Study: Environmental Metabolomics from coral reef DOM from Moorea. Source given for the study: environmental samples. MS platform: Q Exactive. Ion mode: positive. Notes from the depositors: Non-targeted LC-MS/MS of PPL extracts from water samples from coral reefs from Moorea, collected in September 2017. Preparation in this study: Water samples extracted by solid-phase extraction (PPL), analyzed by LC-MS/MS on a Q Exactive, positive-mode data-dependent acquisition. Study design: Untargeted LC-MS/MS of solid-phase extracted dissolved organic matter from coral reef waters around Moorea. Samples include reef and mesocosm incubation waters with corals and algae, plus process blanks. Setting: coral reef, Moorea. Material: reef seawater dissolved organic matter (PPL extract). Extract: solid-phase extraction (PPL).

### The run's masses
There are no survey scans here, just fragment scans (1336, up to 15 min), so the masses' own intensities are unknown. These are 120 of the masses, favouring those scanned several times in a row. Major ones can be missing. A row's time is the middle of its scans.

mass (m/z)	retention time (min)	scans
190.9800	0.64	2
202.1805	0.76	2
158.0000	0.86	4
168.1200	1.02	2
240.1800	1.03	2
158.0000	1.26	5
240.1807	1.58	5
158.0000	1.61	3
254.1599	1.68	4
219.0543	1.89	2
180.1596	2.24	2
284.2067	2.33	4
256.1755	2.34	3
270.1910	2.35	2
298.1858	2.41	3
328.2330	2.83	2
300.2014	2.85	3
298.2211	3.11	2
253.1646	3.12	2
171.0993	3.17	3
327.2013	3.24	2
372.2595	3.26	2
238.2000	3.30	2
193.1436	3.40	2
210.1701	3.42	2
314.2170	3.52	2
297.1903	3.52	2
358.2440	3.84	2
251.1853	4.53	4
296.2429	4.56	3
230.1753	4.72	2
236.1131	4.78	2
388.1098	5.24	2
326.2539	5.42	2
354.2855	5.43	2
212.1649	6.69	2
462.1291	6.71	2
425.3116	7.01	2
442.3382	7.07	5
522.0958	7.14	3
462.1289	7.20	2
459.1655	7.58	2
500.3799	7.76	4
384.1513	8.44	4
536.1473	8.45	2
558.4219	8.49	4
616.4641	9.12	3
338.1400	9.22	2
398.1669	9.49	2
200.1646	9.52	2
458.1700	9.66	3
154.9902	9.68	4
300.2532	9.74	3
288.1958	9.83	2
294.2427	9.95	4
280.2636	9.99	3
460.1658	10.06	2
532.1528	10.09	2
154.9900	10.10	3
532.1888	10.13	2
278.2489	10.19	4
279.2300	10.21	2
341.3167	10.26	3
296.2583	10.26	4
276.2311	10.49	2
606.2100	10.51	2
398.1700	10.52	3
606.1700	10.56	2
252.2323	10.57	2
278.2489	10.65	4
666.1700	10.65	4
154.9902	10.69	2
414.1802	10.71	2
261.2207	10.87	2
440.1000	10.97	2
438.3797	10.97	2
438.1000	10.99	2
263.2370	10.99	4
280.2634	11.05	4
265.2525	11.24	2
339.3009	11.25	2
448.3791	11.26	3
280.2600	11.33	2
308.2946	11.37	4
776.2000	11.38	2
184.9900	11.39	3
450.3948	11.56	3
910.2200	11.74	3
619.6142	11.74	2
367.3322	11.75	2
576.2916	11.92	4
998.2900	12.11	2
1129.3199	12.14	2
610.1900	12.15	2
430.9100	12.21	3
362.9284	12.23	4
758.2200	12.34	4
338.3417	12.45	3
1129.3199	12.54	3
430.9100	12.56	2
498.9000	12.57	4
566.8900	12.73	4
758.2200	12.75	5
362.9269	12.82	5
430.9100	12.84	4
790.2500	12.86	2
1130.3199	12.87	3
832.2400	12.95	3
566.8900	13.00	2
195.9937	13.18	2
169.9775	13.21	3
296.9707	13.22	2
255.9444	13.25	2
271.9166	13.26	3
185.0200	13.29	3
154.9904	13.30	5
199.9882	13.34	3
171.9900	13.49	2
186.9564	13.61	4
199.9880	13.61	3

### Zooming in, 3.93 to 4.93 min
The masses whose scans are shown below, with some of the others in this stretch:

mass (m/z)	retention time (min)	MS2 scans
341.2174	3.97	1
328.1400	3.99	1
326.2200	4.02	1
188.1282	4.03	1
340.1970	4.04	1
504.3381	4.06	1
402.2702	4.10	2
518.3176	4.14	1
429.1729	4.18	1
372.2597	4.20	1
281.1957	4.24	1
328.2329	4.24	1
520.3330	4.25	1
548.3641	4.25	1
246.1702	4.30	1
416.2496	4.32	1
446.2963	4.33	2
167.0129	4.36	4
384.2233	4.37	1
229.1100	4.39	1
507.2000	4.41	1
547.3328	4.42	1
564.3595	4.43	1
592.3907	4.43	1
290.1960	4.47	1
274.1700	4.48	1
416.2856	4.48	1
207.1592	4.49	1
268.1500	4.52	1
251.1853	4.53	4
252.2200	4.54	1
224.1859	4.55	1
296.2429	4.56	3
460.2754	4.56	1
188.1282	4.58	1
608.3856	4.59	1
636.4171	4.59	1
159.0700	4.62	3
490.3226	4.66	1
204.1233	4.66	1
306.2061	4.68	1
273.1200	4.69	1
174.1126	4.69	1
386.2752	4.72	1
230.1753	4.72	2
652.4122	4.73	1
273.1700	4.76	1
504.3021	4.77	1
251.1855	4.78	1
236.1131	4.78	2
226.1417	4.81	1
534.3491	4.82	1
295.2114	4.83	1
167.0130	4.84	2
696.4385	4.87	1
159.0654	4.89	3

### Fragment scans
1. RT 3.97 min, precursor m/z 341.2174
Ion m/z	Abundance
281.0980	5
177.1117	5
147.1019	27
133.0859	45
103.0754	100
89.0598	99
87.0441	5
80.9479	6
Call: Tentatively COCCOCCOCCOCCOCCOCCOCCO (C15H32O8, [M+H]+). Likely class: Organooxygen compounds.
Peak formulas, by exact mass:
  177.1117 C8H17O4+ (C7H16O4 lost)
  147.1019 C7H15O3+ (C8H18O5 lost)
  133.0859 C6H13O3+
  103.0754 C5H11O2+
  89.0598 C4H9O2+
  87.0441 C4H7O2+
Structure candidates for C15H32O8 [M+H]+, most likely first:
  COCCOCCOCCOCCOCCOCCOCCO: 0.70
  other: 0.30

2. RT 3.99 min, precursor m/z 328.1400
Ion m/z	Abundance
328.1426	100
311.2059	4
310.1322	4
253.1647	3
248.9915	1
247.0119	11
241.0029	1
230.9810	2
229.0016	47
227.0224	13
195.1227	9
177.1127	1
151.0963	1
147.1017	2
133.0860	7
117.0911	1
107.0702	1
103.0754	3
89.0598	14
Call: By mass alone: 147.1017 C7H15O3+, 133.0860 C6H13O3+, 103.0754 C5H11O2+, 89.0598 C4H9O2+. No confident formula. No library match.

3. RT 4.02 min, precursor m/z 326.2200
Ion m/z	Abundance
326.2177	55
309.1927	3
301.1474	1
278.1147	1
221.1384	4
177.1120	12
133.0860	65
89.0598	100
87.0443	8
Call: Ion formula probably C14H32NO7+.
Peak formulas, by exact mass:
  326.2177 C14H32NO7+ precursor
  221.1384 C10H21O5+ (C4H11NO2 lost)
  177.1120 C8H17O4+ (C6H15NO3 lost)
  133.0860 C6H13O3+ (C8H19NO4 lost)
  89.0598 C4H9O2+
  87.0443 C4H7O2+

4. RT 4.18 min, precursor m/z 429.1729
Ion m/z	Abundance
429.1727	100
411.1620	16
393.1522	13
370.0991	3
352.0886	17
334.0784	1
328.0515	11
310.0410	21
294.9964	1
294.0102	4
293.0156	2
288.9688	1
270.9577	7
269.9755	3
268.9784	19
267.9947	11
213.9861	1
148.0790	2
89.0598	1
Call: Losses from the precursor: H2O to 411.1620, 2 H2O to 393.1522, C3H9N to 370.0991. No confident formula. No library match.

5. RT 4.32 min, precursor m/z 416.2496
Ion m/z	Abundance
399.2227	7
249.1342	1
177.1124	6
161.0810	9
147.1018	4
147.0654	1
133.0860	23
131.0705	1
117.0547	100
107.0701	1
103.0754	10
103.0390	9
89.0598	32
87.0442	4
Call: Tentatively COC(=O)COCCOCCOCCOCCOCCOCCOCCO (C17H34O10, [M+NH4]+). Likely class: Carboxylic acids and derivatives.
Peak formulas, by exact mass:
  399.2227 C17H35O10+ (NH3 lost)
  177.1124 C8H17O4+
  161.0810 C7H13O4+
  133.0860 C6H13O3+
  117.0547 C5H9O3+
  103.0754 C5H11O2+
  103.0390 C4H7O3+
  89.0598 C4H9O2+
Structure candidates for C17H34O10 [M+NH4]+, most likely first:
  COC(=O)COCCOCCOCCOCCOCCOCCOCCO: 0.70
  O=C(O)CCOCCOCCOCCOCCOCCOCCOCCO: 0.04
  other: 0.26

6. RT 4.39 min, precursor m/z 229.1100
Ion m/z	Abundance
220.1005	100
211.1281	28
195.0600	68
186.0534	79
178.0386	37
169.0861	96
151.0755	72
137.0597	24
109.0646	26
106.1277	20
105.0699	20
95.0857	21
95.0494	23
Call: By mass alone: 105.0699 C8H9+, 95.0857 C7H11+, 95.0494 C6H7O+. No confident formula. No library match.

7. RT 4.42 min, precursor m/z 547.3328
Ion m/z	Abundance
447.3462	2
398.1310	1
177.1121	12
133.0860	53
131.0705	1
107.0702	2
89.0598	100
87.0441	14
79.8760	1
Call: Likely dodecaethylene glycol, OCCOCCOCCOCCOCCOCCOCCOCCOCCOCCOCCOCCO (C24H50O13, [M+H]+). Likely class: Organooxygen compounds.
Peak formulas, by exact mass:
  177.1121 C8H17O4+
  133.0860 C6H13O3+
  89.0598 C4H9O2+
  87.0441 C4H7O2+
Structure candidates for C24H50O13 [M+H]+, most likely first:
  dodecaethylene glycol, OCCOCCOCCOCCOCCOCCOCCOCCOCCOCCOCCOCCO: 0.84
  other: 0.16

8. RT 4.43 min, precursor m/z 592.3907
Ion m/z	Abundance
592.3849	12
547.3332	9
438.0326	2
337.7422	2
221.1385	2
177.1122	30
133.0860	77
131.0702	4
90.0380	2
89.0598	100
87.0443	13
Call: C26H58NO13+; most likely C26H54O13 as [M+NH4]+. No structure assigned. Likely class: Organooxygen compounds.
Peak formulas, by exact mass:
  592.3849 C26H58NO13+ precursor
  547.3332 C24H51O13+ (C2H7N lost)
  177.1122 C8H17O4+
  133.0860 C6H13O3+
  89.0598 C4H9O2+
  87.0443 C4H7O2+
Structure candidates for C26H54O13 [M+NH4]+, most likely first:
  CCOCCOCCOCCOCCOCCOCCOCCOCCOCCOCCOCCOCCO: 0.43
  OCCOCCOCCOCCOCCOCCCCOCCOCCOCCOCCOCCOCCO: 0.05
  other: 0.52

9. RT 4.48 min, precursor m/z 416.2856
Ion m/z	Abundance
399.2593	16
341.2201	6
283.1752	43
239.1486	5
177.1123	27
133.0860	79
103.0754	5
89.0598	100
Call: C18H42NO9+; most likely C18H38O9 as [M+NH4]+. No structure assigned. Likely class: Organooxygen compounds.
Peak formulas, by exact mass:
  399.2593 C18H39O9+ (NH3 lost)
  283.1752 C12H27O7+ (C6H15NO2 lost)
  239.1486 C10H23O6+ (C8H19NO3 lost)
  177.1123 C8H17O4+
  133.0860 C6H13O3+
  103.0754 C5H11O2+
  89.0598 C4H9O2+
Structure candidates for C18H38O9 [M+NH4]+, most likely first:
  3,6,9,12,15,18,21,24-octaoxahexacosan-1-ol, CCOCCOCCOCCOCCOCCOCCOCCOCCO: 0.41
  other: 0.59

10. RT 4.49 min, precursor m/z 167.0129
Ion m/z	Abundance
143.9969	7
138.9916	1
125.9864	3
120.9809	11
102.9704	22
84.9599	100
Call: Reads as inorganic or metal-containing ion.

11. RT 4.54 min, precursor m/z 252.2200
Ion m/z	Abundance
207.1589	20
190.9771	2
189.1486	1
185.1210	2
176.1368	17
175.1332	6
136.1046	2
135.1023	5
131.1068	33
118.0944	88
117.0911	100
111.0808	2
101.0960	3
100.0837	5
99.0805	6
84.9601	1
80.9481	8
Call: No confident formula. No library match.

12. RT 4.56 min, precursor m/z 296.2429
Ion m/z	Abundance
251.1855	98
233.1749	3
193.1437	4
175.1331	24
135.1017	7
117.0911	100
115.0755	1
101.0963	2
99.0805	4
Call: Tentatively CCOCC(C)OCC(C)OCC(C)OCC(C)O (C14H30O5, [M+NH4]+). Likely class: Organooxygen compounds.
Peak formulas, by exact mass:
  251.1855 C12H27O5+ (C2H7N lost)
  193.1437 C9H21O4+ (C5H13NO lost)
  135.1017 C6H15O3+ (C8H19NO2 lost)
  117.0911 C6H13O2+
  99.0805 C6H11O+
Structure candidates for C14H30O5 [M+NH4]+, most likely first:
  CCOCC(C)OCC(C)OCC(C)OCC(C)O: 0.62
  2-[2-[2-(2-ethoxypropoxy)propoxy]propoxy]propan-1-ol, CCOC(C)COC(C)COC(C)COC(C)CO: 0.06
  other: 0.32

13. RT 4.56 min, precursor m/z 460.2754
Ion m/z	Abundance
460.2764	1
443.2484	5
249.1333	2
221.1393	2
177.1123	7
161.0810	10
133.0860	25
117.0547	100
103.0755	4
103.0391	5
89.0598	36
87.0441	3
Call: Likely COC(=O)COCCOCCOCCOCCOCCOCCOCCOCCO (C19H38O11, [M+NH4]+). Likely class: Carboxylic acids and derivatives.
Peak formulas, by exact mass:
  460.2764 C19H42NO11+ precursor
  443.2484 C19H39O11+ (NH3 lost)
  177.1123 C8H17O4+
  161.0810 C7H13O4+
  133.0860 C6H13O3+
  117.0547 C5H9O3+
  103.0391 C4H7O3+
  89.0598 C4H9O2+
Structure candidates for C19H38O11 [M+NH4]+, most likely first:
  COC(=O)COCCOCCOCCOCCOCCOCCOCCOCCO: 0.74
  O=C(O)CCOCCOCCOCCOCCOCCOCCOCCOCCO: 0.05
  other: 0.21

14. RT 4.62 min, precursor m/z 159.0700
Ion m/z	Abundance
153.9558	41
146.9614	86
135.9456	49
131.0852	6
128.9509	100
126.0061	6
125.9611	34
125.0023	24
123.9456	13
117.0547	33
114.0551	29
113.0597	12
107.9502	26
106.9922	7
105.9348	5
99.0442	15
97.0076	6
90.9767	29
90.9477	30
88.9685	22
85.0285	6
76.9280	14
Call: Reads as inorganic or metal-containing ion. A better scan would help confirm this.

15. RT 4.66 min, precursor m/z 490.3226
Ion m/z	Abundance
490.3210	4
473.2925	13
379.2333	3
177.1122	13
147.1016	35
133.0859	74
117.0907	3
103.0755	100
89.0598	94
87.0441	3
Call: Likely COCCOCCOCCOCCOCCOCCOCCOCCOCCOCCO (C21H44O11, [M+NH4]+). Likely class: Organooxygen compounds.
Peak formulas, by exact mass:
  490.3210 C21H48NO11+ precursor
  177.1122 C8H17O4+
  147.1016 C7H15O3+
  133.0859 C6H13O3+
  103.0755 C5H11O2+
  89.0598 C4H9O2+
Structure candidates for C21H44O11 [M+NH4]+, most likely first:
  COCCOCCOCCOCCOCCOCCOCCOCCOCCOCCO: 0.75
  other: 0.25

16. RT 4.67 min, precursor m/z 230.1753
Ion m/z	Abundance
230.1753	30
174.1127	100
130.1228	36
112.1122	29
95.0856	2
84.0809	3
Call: Likely Icaridin, CCC(C)OC(=O)N1CCCCC1CCO (C12H23NO3, [M+H]+). Likely class: Piperidines.
Peak formulas, by exact mass:
  230.1753 C12H24NO3+ precursor
  174.1127 C8H16NO3+ (C4H8 lost)
  130.1228 C7H16NO+ (C5H8O2 lost)
  112.1122 C7H14N+ (C5H10O3 lost)
Structure candidates for C12H23NO3 [M+H]+, most likely first:
  Icaridin, CCC(C)OC(=O)N1CCCCC1CCO: 0.81
  other: 0.19

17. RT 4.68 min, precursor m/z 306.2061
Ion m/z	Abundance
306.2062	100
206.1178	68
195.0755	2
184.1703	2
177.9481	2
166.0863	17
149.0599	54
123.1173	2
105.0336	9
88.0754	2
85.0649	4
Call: C18H28NO3+; most likely C18H27NO3 as [M+H]+. No structure assigned. Likely class: Benzene and substituted derivatives.
Peak formulas, by exact mass:
  306.2062 C18H28NO3+ precursor
  206.1178 C12H16NO2+ (C6H12O lost)
  166.0863 C9H12NO2+ (C9H16O lost)
  149.0599 C9H9O2+ (C9H19NO lost)
  105.0336 C7H5O+
  85.0649 C5H9O+
Structure candidates for C18H27NO3 [M+H]+, most likely first:
  CC1(C)CC(O)CC(C)(C)N1CCOC(=O)c1ccccc1 (in silico): 0.20
  other: 0.80

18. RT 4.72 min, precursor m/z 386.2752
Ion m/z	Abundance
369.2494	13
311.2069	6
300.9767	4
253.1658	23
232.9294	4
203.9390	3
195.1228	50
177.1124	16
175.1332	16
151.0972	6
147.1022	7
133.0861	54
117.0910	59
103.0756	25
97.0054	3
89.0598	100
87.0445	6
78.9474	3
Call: C17H40NO8+; most likely C17H36O8 as [M+NH4]+. No structure assigned. Likely class: Organooxygen compounds.
Peak formulas, by exact mass:
  369.2494 C17H37O8+ (NH3 lost)
  311.2069 C14H31O7+ (C3H9NO lost)
  253.1658 C11H25O6+ (C6H15NO2 lost)
  195.1228 C8H19O5+ (C9H21NO3 lost)
  177.1124 C8H17O4+
  175.1332 C9H19O3+
  151.0972 C6H15O4+
  147.1022 C7H15O3+
  133.0861 C6H13O3+
  117.0910 C6H13O2+
  103.0756 C5H11O2+
  89.0598 C4H9O2+
  87.0445 C4H7O2+
Structure candidates for C17H36O8 [M+NH4]+, most likely first:
  CC(CO)OCC(C)OCC(C)OCCOCCOCCOCCO (in silico): 0.16
  other: 0.84

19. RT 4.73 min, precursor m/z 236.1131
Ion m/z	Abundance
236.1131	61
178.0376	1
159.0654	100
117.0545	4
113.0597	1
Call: Likely triacetin, CC(=O)OCC(COC(C)=O)OC(C)=O or a close isomer (C9H14O6, [M+NH4]+).
Peak formulas, by exact mass:
  236.1131 C9H18NO6+ precursor
  159.0654 C7H11O4+ (C2H7NO2 lost)
  117.0545 C5H9O3+ (C4H9NO3 lost)
Structure candidates for C9H14O6 [M+NH4]+, most likely first:
  triacetin, CC(=O)OCC(COC(C)=O)OC(C)=O: 0.45
  other: 0.55

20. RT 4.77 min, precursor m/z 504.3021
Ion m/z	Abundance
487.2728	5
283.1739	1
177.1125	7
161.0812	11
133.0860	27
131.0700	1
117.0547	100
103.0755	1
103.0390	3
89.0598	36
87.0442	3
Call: Likely COC(=O)COCCOCCOCCOCCOCCOCCOCCOCCOCCO (C21H42O12, [M+NH4]+). Likely class: Carboxylic acids and derivatives.
Peak formulas, by exact mass:
  177.1125 C8H17O4+
  161.0812 C7H13O4+
  133.0860 C6H13O3+
  117.0547 C5H9O3+
  89.0598 C4H9O2+
Structure candidates for C21H42O12 [M+NH4]+, most likely first:
  COC(=O)COCCOCCOCCOCCOCCOCCOCCOCCOCCO: 0.79
  other: 0.21

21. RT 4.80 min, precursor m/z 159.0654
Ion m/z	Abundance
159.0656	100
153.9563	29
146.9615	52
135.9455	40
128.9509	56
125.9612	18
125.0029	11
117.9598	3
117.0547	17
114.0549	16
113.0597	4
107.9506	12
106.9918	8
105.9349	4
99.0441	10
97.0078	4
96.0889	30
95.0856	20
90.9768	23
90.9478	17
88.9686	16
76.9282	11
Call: Composition C7H11O4+; not identified further. A better scan would help confirm this. Much of the strong signal is not assigned to this ion.

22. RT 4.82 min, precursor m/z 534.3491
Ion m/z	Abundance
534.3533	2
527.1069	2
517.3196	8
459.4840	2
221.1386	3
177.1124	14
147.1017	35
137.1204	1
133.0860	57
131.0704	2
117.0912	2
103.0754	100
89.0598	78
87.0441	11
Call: Likely COCCOCCOCCOCCOCCOCCOCCOCCOCCOCCOCCO (C23H48O12, [M+NH4]+). Likely class: Organooxygen compounds.
Peak formulas, by exact mass:
  534.3533 C23H52NO12+ precursor
  177.1124 C8H17O4+
  147.1017 C7H15O3+
  133.0860 C6H13O3+
  103.0754 C5H11O2+
  89.0598 C4H9O2+
  87.0441 C4H7O2+
Structure candidates for C23H48O12 [M+NH4]+, most likely first:
  COCCOCCOCCOCCOCCOCCOCCOCCOCCOCCOCCO: 0.77
  other: 0.23

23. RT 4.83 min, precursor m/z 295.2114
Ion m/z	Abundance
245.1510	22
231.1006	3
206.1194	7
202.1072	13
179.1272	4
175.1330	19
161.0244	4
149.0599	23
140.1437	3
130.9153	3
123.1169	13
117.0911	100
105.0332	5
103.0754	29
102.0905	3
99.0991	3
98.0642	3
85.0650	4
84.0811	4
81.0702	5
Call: C14H31O6+; most likely C14H30O6 as [M+H]+. No structure assigned.
Peak formulas, by exact mass:
  179.1272 C8H19O4+ (C6H12O2 lost)
  175.1330 C9H19O3+ (C5H12O3 lost)
  123.1169 C9H15+
  117.0911 C6H13O2+ (C8H18O4 lost)
  105.0332 C7H5O+
  103.0754 C5H11O2+ (C9H20O4 lost)
  85.0650 C5H9O+
  81.0702 C6H9+

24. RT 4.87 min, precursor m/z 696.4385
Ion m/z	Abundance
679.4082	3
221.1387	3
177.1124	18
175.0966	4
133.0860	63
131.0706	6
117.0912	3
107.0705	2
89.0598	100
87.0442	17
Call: Likely HO-PEG15-OH, OCCOCCOCCOCCOCCOCCOCCOCCOCCOCCOCCOCCOCCOCCOCCO (C30H62O16, [M+NH4]+). Likely class: Organooxygen compounds.
Peak formulas, by exact mass:
  177.1124 C8H17O4+
  175.0966 C8H15O4+
  133.0860 C6H13O3+
  131.0706 C6H11O3+
  89.0598 C4H9O2+
  87.0442 C4H7O2+
Structure candidates for C30H62O16 [M+NH4]+, most likely first:
  HO-PEG15-OH, OCCOCCOCCOCCOCCOCCOCCOCCOCCOCCOCCOCCOCCOCCOCCO: 0.89
  other: 0.11

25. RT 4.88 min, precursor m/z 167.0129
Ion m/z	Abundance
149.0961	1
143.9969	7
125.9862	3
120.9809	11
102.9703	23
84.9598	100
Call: Reads as inorganic or metal-containing ion.

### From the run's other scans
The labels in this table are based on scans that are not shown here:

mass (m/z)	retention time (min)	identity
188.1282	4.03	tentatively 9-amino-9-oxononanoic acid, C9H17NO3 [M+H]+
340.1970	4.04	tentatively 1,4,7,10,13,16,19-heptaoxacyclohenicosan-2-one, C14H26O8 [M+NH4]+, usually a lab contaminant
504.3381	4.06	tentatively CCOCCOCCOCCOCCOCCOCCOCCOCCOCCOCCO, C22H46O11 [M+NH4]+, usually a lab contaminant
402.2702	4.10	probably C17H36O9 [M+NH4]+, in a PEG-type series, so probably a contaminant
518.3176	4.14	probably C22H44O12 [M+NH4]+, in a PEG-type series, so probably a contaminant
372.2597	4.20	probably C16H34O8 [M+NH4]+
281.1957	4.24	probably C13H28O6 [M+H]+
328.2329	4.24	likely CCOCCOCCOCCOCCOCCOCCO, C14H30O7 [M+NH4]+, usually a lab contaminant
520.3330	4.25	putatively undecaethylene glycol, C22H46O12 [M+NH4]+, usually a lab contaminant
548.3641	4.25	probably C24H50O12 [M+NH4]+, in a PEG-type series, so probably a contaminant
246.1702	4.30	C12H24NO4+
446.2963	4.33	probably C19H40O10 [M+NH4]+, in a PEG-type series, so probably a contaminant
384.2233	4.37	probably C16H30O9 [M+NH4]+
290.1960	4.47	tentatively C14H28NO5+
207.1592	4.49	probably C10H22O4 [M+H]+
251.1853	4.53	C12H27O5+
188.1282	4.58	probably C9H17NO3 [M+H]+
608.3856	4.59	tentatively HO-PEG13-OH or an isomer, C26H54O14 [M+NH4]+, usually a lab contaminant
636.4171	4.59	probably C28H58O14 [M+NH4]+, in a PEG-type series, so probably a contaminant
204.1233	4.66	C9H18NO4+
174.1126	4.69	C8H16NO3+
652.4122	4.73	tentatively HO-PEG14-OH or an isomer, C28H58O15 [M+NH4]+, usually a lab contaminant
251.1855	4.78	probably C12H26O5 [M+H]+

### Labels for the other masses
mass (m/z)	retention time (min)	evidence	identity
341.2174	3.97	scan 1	tentatively COCCOCCOCCOCCOCCOCCOCCO, C15H32O8 [M+H]+, usually a lab contaminant
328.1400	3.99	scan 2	unknown
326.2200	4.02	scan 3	tentatively C14H32NO7+
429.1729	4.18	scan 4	unknown
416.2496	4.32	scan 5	tentatively COC(=O)COCCOCCOCCOCCOCCOCCOCCO, C17H34O10 [M+NH4]+, usually a lab contaminant
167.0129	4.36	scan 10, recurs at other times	probably an inorganic or metal-containing ion (perhaps background, or a peak's tail)
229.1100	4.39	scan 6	unknown
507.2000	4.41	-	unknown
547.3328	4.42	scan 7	likely dodecaethylene glycol, C24H50O13 [M+H]+, usually a lab contaminant
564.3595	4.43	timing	probably [M+NH4]+ of the molecule that gives 547.3328 (likely dodecaethylene glycol), usually a lab contaminant
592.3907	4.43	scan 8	probably C26H54O13 [M+NH4]+, in a PEG-type series, so probably a contaminant
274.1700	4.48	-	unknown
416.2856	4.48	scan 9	probably C18H38O9 [M+NH4]+
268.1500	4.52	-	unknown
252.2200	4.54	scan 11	unknown
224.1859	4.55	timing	probably [M+NH4]+ of the molecule that gives 207.1592 (C10H22O4)
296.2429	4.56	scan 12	tentatively CCOCC(C)OCC(C)OCC(C)OCC(C)O, C14H30O5 [M+NH4]+, usually a lab contaminant
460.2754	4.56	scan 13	likely COC(=O)COCCOCCOCCOCCOCCOCCOCCOCCO, C19H38O11 [M+NH4]+, usually a lab contaminant
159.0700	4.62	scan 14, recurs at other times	probably an inorganic or metal-containing ion (perhaps background, or a peak's tail)
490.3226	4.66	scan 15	likely COCCOCCOCCOCCOCCOCCOCCOCCOCCOCCO, C21H44O11 [M+NH4]+, usually a lab contaminant
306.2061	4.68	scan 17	probably C18H27NO3 [M+H]+
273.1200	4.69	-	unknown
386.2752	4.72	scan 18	probably C17H36O8 [M+NH4]+
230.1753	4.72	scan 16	likely Icaridin, C12H23NO3 [M+H]+
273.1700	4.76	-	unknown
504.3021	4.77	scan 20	likely COC(=O)COCCOCCOCCOCCOCCOCCOCCOCCOCCO, C21H42O12 [M+NH4]+, usually a lab contaminant
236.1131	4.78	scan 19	likely triacetin or an isomer, C9H14O6 [M+NH4]+
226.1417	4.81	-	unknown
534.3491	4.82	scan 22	likely COCCOCCOCCOCCOCCOCCOCCOCCOCCOCCOCCO, C23H48O12 [M+NH4]+, usually a lab contaminant
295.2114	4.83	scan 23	probably C14H30O6 [M+H]+
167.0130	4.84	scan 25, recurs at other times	probably an inorganic or metal-containing ion (perhaps background, or a peak's tail)
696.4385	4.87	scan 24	likely HO-PEG15-OH, C30H62O16 [M+NH4]+, usually a lab contaminant
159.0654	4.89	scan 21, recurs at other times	probably C7H11O4+ (the spectrum may be mixed) (perhaps background, or a peak's tail)

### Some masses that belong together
- At 4.42 min, 2 masses probably come from one molecule, likely dodecaethylene glycol (C24H50O13), usually a lab contaminant: 547.3328 [M+H]+ and 564.3595 [M+NH4]+.
- At 4.49 min, 2 masses probably come from one molecule, C10H22O4: 207.1592 [M+H]+ and 224.1859 [M+NH4]+.